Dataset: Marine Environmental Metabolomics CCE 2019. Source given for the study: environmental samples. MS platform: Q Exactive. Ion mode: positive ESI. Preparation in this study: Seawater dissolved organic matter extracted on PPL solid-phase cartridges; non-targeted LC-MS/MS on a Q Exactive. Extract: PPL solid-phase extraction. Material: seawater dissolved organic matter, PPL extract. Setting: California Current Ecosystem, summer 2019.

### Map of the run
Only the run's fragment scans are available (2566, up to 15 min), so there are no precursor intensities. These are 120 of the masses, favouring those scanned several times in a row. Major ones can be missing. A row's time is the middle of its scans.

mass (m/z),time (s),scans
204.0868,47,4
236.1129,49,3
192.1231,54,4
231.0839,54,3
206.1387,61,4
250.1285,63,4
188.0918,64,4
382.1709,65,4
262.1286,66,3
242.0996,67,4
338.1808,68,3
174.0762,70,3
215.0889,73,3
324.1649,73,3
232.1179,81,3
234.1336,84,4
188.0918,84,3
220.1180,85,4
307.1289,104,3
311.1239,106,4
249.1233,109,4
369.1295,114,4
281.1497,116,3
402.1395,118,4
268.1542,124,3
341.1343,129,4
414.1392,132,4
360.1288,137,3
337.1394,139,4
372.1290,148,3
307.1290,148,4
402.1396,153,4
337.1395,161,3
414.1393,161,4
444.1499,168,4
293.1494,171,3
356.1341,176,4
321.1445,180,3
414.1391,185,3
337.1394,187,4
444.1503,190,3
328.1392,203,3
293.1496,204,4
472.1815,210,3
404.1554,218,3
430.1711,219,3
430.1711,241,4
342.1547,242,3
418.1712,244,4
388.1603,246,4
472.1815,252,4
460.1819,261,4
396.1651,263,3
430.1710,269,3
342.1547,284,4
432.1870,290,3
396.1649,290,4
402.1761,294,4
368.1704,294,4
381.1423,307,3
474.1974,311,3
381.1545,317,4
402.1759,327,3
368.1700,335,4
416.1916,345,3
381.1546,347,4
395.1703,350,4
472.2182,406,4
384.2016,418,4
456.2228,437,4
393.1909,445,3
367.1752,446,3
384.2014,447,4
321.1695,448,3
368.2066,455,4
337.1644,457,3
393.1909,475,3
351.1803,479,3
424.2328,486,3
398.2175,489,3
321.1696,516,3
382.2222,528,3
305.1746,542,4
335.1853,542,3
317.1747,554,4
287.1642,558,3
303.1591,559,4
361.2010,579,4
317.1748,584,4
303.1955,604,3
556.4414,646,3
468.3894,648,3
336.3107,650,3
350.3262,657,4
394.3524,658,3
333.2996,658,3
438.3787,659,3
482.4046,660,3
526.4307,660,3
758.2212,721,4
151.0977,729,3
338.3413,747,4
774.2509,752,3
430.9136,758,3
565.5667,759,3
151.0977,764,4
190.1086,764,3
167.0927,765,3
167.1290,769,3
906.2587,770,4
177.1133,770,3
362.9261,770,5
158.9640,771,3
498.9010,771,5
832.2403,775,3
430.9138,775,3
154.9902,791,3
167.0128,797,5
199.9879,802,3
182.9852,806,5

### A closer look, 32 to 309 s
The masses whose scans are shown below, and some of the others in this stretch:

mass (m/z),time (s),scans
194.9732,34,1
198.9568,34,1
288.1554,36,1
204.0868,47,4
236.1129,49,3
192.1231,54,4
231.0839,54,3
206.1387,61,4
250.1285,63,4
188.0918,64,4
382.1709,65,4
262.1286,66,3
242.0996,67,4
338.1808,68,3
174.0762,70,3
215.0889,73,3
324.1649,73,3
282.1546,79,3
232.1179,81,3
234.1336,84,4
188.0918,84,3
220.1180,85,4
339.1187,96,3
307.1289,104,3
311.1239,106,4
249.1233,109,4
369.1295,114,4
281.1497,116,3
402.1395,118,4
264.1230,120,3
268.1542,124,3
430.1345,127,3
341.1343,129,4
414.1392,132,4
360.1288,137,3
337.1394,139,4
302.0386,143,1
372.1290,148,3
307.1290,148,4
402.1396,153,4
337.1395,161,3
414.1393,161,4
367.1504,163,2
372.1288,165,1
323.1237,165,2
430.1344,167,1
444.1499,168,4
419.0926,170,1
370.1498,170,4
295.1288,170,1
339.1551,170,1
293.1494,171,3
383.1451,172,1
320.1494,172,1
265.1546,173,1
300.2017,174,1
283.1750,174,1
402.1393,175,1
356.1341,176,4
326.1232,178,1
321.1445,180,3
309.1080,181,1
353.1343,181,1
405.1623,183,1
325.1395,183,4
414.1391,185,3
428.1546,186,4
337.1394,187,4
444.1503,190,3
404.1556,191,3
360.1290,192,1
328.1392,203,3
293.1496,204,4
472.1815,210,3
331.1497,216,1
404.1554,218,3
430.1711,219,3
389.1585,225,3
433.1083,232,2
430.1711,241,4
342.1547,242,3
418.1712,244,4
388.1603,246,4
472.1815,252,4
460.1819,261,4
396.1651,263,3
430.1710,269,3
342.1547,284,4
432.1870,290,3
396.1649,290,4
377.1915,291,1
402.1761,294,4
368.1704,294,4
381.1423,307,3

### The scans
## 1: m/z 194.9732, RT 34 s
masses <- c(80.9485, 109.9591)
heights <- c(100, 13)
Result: Likely inorganic or metal-containing ion. (p = 0.80)

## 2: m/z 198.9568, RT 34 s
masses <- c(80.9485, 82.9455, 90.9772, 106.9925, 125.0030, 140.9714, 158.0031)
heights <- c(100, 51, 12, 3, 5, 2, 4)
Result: Likely inorganic or metal-containing ion. (p = 0.80)

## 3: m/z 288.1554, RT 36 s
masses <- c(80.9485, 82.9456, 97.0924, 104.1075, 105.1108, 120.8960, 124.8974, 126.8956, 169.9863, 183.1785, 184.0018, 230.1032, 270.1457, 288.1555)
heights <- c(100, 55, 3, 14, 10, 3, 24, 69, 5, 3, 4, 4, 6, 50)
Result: Tentative composition C12H22N3O5+. Another ion of the same compound would help confirm this. Much of the strong signal is not assigned to this ion.

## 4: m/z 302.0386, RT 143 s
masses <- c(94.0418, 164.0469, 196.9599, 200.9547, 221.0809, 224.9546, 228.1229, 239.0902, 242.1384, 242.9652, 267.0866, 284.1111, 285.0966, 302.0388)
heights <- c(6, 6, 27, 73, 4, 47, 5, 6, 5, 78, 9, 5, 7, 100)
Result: Tentative composition C12H17BrNO3+. (p = 0.88).
Fragment ions:
- 196.9599: C8H6BrO+
- 200.9547: C7H6BrO2+
- 224.9546: C9H6BrO2+
- 242.9652: C9H8BrO3+ (loss of C3H9N)
- 302.0388: C12H17BrNO3+ (precursor)

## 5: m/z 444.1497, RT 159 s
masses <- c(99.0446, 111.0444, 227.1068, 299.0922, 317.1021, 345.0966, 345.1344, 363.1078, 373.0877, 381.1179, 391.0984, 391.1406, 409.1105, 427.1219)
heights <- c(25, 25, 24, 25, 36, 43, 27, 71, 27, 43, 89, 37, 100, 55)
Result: Likely formula C19H22O11 ([M+NH4]+, ion C19H26NO11+). (p = 0.97).
Fragment ions:
- 99.0446: C5H7O2+
- 111.0444: C6H7O2+
- 227.1068: C15H15O2+
- 299.0922: C17H15O5+
- 317.1021: C17H17O6+
- 363.1078: C18H19O8+
- 381.1179: C18H21O9+ (loss of CH5NO2)

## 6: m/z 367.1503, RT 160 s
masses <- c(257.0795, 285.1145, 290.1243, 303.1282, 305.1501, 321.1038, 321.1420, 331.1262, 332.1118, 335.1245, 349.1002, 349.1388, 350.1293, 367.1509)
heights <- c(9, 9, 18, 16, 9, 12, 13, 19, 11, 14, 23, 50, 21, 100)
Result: Tentative composition C17H23N2O7+. This scan alone may not settle the call.

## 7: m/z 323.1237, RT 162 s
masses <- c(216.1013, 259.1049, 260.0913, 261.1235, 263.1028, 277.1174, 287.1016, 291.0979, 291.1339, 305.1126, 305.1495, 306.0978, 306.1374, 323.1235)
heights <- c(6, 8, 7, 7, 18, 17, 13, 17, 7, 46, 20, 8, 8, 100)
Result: Composition C15H19N2O6+; not identified further.

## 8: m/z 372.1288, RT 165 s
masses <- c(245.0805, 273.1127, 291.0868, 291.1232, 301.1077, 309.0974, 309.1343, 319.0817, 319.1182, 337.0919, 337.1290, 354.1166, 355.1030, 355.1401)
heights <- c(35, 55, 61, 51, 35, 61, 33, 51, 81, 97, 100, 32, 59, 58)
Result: Composition C16H22NO9+; not identified further. (p = 1.00).
Fragment ions:
- 245.0805: C14H13O4+
- 291.0868: C15H15O6+
- 309.0974: C15H17O7+ (loss of CH5NO2)
- 319.0817: C16H15O7+ (loss of 2 H2O + NH3)
- 337.0919: C16H17O8+ (loss of H2O + NH3)
- 355.1030: C16H19O9+ (loss of NH3)

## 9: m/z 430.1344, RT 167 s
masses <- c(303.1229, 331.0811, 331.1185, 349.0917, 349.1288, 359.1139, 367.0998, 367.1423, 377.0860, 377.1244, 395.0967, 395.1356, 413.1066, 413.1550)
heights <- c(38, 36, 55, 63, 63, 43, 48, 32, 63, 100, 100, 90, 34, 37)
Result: Likely formula C18H20O11 ([M+NH4]+, ion C18H24NO11+).

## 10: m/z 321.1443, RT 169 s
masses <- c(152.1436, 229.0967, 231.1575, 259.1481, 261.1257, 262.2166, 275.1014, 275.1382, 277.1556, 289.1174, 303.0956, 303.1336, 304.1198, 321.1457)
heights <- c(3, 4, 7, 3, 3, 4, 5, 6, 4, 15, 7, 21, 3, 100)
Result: Composition C16H21N2O5+; not identified further. This scan alone may not settle the call.

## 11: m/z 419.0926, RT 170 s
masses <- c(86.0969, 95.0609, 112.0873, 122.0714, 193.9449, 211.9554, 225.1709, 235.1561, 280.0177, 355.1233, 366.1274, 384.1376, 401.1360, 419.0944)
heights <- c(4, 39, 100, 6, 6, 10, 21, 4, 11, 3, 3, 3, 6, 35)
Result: Fragments with one fitting formula: 122.0714 C6H8N3+, 112.0873 C5H10N3+, 95.0609 C5H7N2+.

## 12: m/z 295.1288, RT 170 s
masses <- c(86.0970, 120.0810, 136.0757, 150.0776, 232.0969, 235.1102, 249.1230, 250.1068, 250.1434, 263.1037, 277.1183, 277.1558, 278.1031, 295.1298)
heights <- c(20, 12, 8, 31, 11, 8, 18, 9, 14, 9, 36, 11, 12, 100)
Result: Tentatively NC(=O)CCC(NC(Cc1ccccc1)C(=O)O)C(=O)O or a related isomer (C14H18N2O5, [M+H]+). (p = 0.52).
Fragment ions:
- 86.0970: C5H12N+
- 120.0810: C8H10N+
- 136.0757: C8H10NO+
- 232.0969: C13H14NO3+ (loss of CH5NO2)
- 263.1037: C13H15N2O4+ (loss of CH4O)
- 277.1183: C14H17N2O4+ (loss of H2O)
- 278.1031: C14H16NO5+ (loss of NH3)
- 295.1298: C14H19N2O5+ (precursor)
Structure candidates for C14H18N2O5 [M+H]+, most likely first:
- NC(=O)CCC(NC(Cc1ccccc1)C(=O)O)C(=O)O 0.10
- Glutamylphenylalanine, NC(CCC(=O)NC(Cc1ccccc1)C(=O)O)C(=O)O 0.03
- not listed 0.87

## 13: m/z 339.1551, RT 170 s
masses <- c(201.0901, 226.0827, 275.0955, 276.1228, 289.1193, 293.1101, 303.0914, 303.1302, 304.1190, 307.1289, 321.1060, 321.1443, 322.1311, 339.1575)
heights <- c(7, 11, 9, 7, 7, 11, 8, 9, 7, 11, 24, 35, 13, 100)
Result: Composition C16H23N2O6+; not identified further.

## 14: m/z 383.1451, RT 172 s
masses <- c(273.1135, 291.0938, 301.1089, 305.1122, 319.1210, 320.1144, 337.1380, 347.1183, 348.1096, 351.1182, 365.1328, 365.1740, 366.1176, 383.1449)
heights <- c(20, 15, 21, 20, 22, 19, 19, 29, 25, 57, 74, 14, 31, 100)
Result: Tentative composition C17H23N2O8+. This scan alone may not settle the call.

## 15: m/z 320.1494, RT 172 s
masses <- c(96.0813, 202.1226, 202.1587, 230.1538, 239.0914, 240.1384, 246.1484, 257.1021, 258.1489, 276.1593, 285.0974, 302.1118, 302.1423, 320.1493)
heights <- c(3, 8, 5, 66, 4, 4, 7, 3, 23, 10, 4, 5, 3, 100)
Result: Likely formula C17H21NO5 ([M+H]+, ion C17H22NO5+). (p = 0.88).
Fragment ions:
- 96.0813: C6H10N+
- 202.1226: C13H16NO+
- 202.1587: C14H20N+
- 230.1538: C15H20NO+ (loss of C2H2O4)
- 239.0914: C12H15O5+ (loss of C5H7N)
- 240.1384: C16H18NO+ (loss of CH4O4)
- 258.1489: C16H20NO2+ (loss of CH2O3)
- 276.1593: C16H22NO3+ (loss of CO2)
- 320.1493: C17H22NO5+ (precursor)

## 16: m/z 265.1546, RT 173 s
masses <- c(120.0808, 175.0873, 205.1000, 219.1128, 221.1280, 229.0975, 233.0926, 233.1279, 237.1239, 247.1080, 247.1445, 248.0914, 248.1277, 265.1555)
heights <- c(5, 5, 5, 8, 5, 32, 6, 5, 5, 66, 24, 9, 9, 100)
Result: Composition C14H21N2O3+; not identified further. This scan alone may not settle the call.

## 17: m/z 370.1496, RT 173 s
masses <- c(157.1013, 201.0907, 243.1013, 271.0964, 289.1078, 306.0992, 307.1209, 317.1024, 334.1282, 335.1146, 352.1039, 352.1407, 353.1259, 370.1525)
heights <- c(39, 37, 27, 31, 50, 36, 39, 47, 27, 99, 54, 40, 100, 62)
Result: Composition C17H24NO8+; not identified further. (p = 1.00).
Fragment ions:
- 157.1013: C12H13+
- 201.0907: C13H13O2+
- 243.1013: C15H15O3+
- 271.0964: C16H15O4+
- 289.1078: C16H17O5+
- 317.1024: C17H17O6+ (loss of 2 H2O + NH3)
- 352.1407: C17H22NO7+ (loss of H2O)
- 370.1525: C17H24NO8+ (precursor)

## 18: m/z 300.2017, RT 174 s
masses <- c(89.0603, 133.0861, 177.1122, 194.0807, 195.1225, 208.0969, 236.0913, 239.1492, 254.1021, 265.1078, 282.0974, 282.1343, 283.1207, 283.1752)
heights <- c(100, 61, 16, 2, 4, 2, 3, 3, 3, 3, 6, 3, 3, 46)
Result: Hexaethylene glycol, OCCOCCOCCOCCOCCOCCO; C12H26O7, [M+NH4]+. No standard was run. (p = 0.94). Class: Organooxygen compounds.
Fragment ions:
- 89.0603: C4H9O2+ (*CCOCCO)
- 133.0861: C6H13O3+ (*CCOCCOCCO)
- 283.1752: C12H27O7+ (loss of NH3)
Structure candidates for C12H26O7 [M+NH4]+, most likely first:
- Hexaethylene glycol, OCCOCCOCCOCCOCCOCCO 0.94
- not listed 0.06

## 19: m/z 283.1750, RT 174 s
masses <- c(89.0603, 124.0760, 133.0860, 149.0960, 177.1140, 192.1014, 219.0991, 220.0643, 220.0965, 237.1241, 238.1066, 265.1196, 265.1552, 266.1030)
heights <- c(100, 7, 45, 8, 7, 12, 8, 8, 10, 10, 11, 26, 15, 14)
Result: Comes out with scan 18, and together they fit one molecule, C12H26O7, as [M+NH4]+ there and [M+H]+ here. Going by this scan only: Fragments with one fitting formula: 133.0860 C6H13O3+, 124.0760 C7H10NO+, 89.0603 C4H9O2+. Often a marker: 133.0860 (polyethylene glycol unit), 89.0603 (polyethylene glycol unit); isomers are possible. Formula candidates: C12H27O7+, score 0.33.

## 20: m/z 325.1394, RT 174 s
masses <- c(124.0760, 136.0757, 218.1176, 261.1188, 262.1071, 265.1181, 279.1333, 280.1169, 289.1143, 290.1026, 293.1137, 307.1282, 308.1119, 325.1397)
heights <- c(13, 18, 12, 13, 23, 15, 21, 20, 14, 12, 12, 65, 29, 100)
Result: Composition C15H21N2O6+; not identified further.

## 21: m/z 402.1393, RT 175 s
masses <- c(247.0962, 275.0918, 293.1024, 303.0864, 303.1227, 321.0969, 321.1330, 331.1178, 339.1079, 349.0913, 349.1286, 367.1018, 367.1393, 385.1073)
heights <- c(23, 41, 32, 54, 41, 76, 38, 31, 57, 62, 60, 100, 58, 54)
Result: Likely formula C17H20O10 ([M+NH4]+, ion C17H24NO10+). (p = 0.96).
Fragment ions:
- 247.0962: C14H15O4+
- 275.0918: C15H15O5+
- 293.1024: C15H17O6+
- 303.0864: C16H15O6+
- 321.0969: C16H17O7+
- 339.1079: C16H19O8+ (loss of CH5NO2)

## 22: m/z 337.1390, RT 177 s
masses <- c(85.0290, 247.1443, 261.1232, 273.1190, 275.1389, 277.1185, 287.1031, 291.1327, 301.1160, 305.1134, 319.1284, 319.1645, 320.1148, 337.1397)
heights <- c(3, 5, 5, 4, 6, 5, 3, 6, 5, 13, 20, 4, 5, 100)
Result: Composition C16H21N2O6+; not identified further. (p = 1.00).
Fragment ions:
- 85.0290: C4H5O2+
- 247.1443: C14H19N2O2+ (loss of C2H2O4)
- 261.1232: C14H17N2O3+ (loss of C2H4O3)
- 275.1389: C15H19N2O3+ (loss of CH2O3)
- 277.1185: C14H17N2O4+ (loss of C2H4O2)
- 287.1031: C15H15N2O4+
- 305.1134: C15H17N2O5+ (loss of CH4O)
- 337.1397: C16H21N2O6+ (precursor)

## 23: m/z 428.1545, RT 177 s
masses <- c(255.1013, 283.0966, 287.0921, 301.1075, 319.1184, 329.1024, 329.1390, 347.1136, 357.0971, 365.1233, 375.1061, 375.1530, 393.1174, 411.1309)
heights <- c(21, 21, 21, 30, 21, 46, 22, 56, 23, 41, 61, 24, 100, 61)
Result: Composition C19H26NO10+; not identified further. (p = 0.99).
Fragment ions:
- 255.1013: C16H15O3+
- 283.0966: C17H15O4+
- 287.0921: C16H15O5+
- 301.1075: C17H17O5+
- 319.1184: C17H19O6+
- 329.1024: C18H17O6+
- 347.1136: C18H19O7+
- 357.0971: C19H17O7+
- 365.1233: C18H21O8+ (loss of CH5NO2)
- 375.1530: C16H25NO9+•
- 411.1309: C19H23O10+ (loss of NH3)

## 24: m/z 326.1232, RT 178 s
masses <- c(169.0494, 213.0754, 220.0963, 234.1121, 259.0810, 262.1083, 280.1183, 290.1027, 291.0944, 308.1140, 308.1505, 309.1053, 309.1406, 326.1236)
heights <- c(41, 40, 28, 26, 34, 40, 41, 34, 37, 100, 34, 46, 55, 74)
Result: Tentative composition C15H20NO7+. (p = 0.82).
Fragment ions:
- 169.0494: C8H9O4+
- 213.0754: C10H13O5+
- 234.1121: C13H16NO3+ (loss of C2H4O4)
- 259.0810: C11H15O7+ (loss of C4H5N)
- 262.1083: C14H16NO4+ (loss of CH2O2 + H2O)
- 280.1183: C14H18NO5+ (loss of CH2O2)
- 290.1027: C15H16NO5+ (loss of 2 H2O)
- 308.1140: C15H18NO6+ (loss of H2O)
- 326.1236: C15H20NO7+ (precursor)

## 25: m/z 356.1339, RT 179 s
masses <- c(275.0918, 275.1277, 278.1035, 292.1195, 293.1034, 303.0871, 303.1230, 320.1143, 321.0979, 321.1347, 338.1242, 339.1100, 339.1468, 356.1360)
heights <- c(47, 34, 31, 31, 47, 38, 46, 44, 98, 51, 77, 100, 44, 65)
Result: Composition C16H22NO8+; not identified further. (p = 0.94).
Fragment ions:
- 275.0918: C15H15O5+
- 278.1035: C14H16NO5+ (loss of C2H6O3)
- 292.1195: C15H18NO5+ (loss of CH2O2 + H2O)
- 293.1034: C15H17O6+ (loss of CH5NO2)
- 303.0871: C16H15O6+ (loss of 2 H2O + NH3)
- 320.1143: C16H18NO6+ (loss of 2 H2O)
- 321.0979: C16H17O7+ (loss of H2O + NH3)
- 338.1242: C16H20NO7+ (loss of H2O)
- 356.1360: C16H22NO8+ (precursor)

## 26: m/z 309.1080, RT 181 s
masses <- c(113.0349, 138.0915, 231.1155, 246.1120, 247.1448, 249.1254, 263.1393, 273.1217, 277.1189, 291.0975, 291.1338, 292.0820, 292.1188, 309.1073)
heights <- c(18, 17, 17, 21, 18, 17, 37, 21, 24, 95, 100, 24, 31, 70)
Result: Tentative composition C14H17N2O6+.

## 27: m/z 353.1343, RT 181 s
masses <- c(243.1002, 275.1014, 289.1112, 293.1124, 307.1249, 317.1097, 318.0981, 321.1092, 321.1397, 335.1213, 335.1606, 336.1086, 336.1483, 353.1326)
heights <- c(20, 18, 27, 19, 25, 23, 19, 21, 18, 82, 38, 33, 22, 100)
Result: Precursor loses NH3 to 336.1086, CH4O to 321.1092, H2O + NH3 to 318.0981.

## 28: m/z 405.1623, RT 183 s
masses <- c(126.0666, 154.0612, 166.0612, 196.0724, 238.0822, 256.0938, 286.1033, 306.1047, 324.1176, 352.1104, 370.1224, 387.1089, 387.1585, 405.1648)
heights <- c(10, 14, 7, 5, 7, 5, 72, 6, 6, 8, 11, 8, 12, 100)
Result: Fragments with one fitting formula: 166.0612 C7H8N3O2+, 154.0612 C6H8N3O2+, 126.0666 C5H8N3O+. Formula candidates: C15H25N4O9+, score 0.14.

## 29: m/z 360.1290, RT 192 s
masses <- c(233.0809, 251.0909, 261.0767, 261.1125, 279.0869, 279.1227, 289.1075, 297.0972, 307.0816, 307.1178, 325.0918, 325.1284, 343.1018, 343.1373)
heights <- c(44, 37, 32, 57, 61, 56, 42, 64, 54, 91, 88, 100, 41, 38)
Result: Likely formula C15H18O9 ([M+NH4]+, ion C15H22NO9+). (p = 0.98).
Fragment ions:
- 233.0809: C13H13O4+
- 261.0767: C14H13O5+
- 279.0869: C14H15O6+
- 297.0972: C14H17O7+ (loss of CH5NO2)
- 307.0816: C15H15O7+ (loss of 2 H2O + NH3)
- 325.0918: C15H17O8+ (loss of H2O + NH3)

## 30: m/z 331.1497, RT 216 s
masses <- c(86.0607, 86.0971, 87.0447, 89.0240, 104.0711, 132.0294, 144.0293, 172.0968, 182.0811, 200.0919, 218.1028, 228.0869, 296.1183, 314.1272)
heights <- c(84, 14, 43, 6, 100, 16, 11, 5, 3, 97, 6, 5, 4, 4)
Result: Likely formula C14H22N2O7 ([M+H]+, ion C14H23N2O7+). (p = 0.89). Class: Carboxylic acids and derivatives.
Fragment ions:
- 86.0607: C4H8NO+
- 86.0971: C5H12N+
- 87.0447: C4H7O2+
- 89.0240: C3H5O3+
- 104.0711: C4H10NO2+
- 132.0294: C4H6NO4+
- 144.0293: C5H6NO4+
- 172.0968: C8H14NO3+
- 200.0919: C9H14NO4+
- 218.1028: C9H16NO5+
- 228.0869: C10H14NO5+
Structure candidates for C14H22N2O7 [M+H]+, most likely first:
- CC(C)CC(NC(=O)C1OC1C(=O)O)C(=O)NCCCC(=O)O (in silico) 0.10
- CCC(C)C(NC(=O)C1OC1C(=O)O)C(=O)NCCCC(=O)O (in silico) 0.05
- not listed 0.85

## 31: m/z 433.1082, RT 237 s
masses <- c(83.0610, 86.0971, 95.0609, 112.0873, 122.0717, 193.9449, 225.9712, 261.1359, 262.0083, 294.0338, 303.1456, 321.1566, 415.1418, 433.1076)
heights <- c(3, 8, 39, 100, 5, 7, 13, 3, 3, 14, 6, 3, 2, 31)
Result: Fragments with one fitting formula: 112.0873 C5H10N3+, 95.0609 C5H7N2+, 86.0971 C5H12N+.

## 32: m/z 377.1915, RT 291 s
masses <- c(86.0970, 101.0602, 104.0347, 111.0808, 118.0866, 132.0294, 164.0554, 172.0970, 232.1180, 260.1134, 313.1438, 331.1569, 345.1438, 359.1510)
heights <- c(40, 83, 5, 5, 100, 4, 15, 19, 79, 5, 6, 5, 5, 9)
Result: Formula candidates: C16H29N2O8+, score 0.58. If right, neutral C16H28N2O8, [M+H]+. Under C16H29N2O8+: assigned product ions: 260.1134 C11H18NO6+, 232.1180 C10H18NO5+, 172.0970 C8H14NO3+, 164.0554 C5H10NO5+, 132.0294 C4H6NO4+, 118.0866 C5H12NO2+, 111.0808 C7H11O+, 104.0347 C3H6NO3+, 101.0602 C5H9O2+, 86.0970 C5H12N+.

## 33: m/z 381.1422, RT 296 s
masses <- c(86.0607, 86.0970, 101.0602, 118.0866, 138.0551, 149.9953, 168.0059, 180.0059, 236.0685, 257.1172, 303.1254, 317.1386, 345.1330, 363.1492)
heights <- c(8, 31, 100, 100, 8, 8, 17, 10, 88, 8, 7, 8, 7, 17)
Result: Fragments with one fitting formula: 138.0551 C7H8NO2+, 118.0866 C5H12NO2+, 101.0602 C5H9O2+, 86.0970 C5H12N+, 86.0607 C4H8NO+. Often a marker: 86.0970 (leucine or isoleucine immonium); isomers are possible.

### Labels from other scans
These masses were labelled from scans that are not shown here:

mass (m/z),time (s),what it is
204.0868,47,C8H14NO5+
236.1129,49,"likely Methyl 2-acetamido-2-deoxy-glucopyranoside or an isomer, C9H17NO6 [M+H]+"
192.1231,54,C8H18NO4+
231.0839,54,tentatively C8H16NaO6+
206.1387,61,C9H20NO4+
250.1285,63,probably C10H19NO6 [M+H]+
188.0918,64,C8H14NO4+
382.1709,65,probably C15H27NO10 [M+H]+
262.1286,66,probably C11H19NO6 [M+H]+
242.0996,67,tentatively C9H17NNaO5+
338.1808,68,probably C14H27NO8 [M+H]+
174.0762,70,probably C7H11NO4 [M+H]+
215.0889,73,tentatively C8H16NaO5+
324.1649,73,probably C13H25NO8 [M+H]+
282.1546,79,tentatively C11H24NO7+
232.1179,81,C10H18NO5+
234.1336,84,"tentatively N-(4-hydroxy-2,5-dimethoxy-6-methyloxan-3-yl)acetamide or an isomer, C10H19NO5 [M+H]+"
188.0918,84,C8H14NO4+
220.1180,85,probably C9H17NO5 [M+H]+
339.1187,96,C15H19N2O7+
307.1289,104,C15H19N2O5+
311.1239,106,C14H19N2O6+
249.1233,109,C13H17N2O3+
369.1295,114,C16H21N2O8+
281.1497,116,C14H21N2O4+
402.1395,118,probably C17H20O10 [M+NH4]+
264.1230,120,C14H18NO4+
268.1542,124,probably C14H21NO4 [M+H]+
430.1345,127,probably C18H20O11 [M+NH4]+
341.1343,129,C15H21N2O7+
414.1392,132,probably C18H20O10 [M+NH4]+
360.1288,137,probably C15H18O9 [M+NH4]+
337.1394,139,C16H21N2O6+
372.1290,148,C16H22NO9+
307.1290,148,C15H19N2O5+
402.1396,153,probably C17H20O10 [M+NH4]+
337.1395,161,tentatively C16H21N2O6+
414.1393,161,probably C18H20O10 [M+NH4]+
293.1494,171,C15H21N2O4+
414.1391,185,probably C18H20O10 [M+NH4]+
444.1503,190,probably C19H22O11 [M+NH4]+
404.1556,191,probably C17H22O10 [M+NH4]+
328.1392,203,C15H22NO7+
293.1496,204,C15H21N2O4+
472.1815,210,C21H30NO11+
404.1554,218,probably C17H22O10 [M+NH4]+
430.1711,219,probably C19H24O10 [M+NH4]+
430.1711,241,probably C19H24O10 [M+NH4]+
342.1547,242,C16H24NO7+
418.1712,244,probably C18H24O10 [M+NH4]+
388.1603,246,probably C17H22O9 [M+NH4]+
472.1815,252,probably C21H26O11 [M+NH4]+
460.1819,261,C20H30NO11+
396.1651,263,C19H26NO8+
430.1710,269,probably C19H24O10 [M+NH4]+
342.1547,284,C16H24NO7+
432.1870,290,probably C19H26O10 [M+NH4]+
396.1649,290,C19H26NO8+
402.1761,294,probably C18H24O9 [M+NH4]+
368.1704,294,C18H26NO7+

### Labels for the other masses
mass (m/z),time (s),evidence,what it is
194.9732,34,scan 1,probably an inorganic or metal-containing ion
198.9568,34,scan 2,probably an inorganic or metal-containing ion
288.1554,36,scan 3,tentatively C12H22N3O5+ (the spectrum may be mixed)
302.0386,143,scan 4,tentatively C12H17BrNO3+
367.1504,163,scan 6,tentatively C17H23N2O7+
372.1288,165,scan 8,C16H22NO9+
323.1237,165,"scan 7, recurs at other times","probably C15H19N2O6+ (perhaps background, or a peak's tail)"
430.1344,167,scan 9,probably C18H20O11 [M+NH4]+
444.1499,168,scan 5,probably C19H22O11 [M+NH4]+
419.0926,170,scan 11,unknown
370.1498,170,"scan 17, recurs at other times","C17H24NO8+ (perhaps background, or a peak's tail)"
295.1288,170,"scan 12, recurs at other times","tentatively NC(=O)CCC(NC(Cc1ccccc1)C(=O)O)C(=O)O or an isomer, C14H18N2O5 [M+H]+ (perhaps background, or a peak's tail)"
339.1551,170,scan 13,probably C16H23N2O6+
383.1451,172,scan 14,tentatively C17H23N2O8+
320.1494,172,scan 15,probably C17H21NO5 [M+H]+
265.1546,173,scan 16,probably C14H21N2O3+
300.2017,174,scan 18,"Hexaethylene glycol, C12H26O7 [M+NH4]+, usually a lab contaminant"
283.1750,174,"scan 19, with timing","probably [M+H]+ of the molecule that gives 300.2017 (Hexaethylene glycol), usually a lab contaminant"
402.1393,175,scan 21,probably C17H20O10 [M+NH4]+
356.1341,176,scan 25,C16H22NO8+
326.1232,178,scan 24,tentatively C15H20NO7+
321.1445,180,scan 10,probably C16H21N2O5+
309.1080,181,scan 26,tentatively C14H17N2O6+
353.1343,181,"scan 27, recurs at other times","unknown (perhaps background, or a peak's tail)"
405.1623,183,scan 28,unknown
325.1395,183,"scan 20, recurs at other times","probably C15H21N2O6+ (perhaps background, or a peak's tail)"
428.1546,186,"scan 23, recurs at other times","C19H26NO10+ (perhaps background, or a peak's tail)"
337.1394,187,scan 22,C16H21N2O6+
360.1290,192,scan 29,probably C15H18O9 [M+NH4]+
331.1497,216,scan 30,probably C14H22N2O7 [M+H]+
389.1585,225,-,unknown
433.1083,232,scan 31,unknown
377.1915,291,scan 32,unknown
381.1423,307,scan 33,unknown

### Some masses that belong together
- At 174 s, 2 masses probably come from one molecule, Hexaethylene glycol (C12H26O7), usually a lab contaminant: 300.2017 [M+NH4]+ and 283.1750 [M+H]+.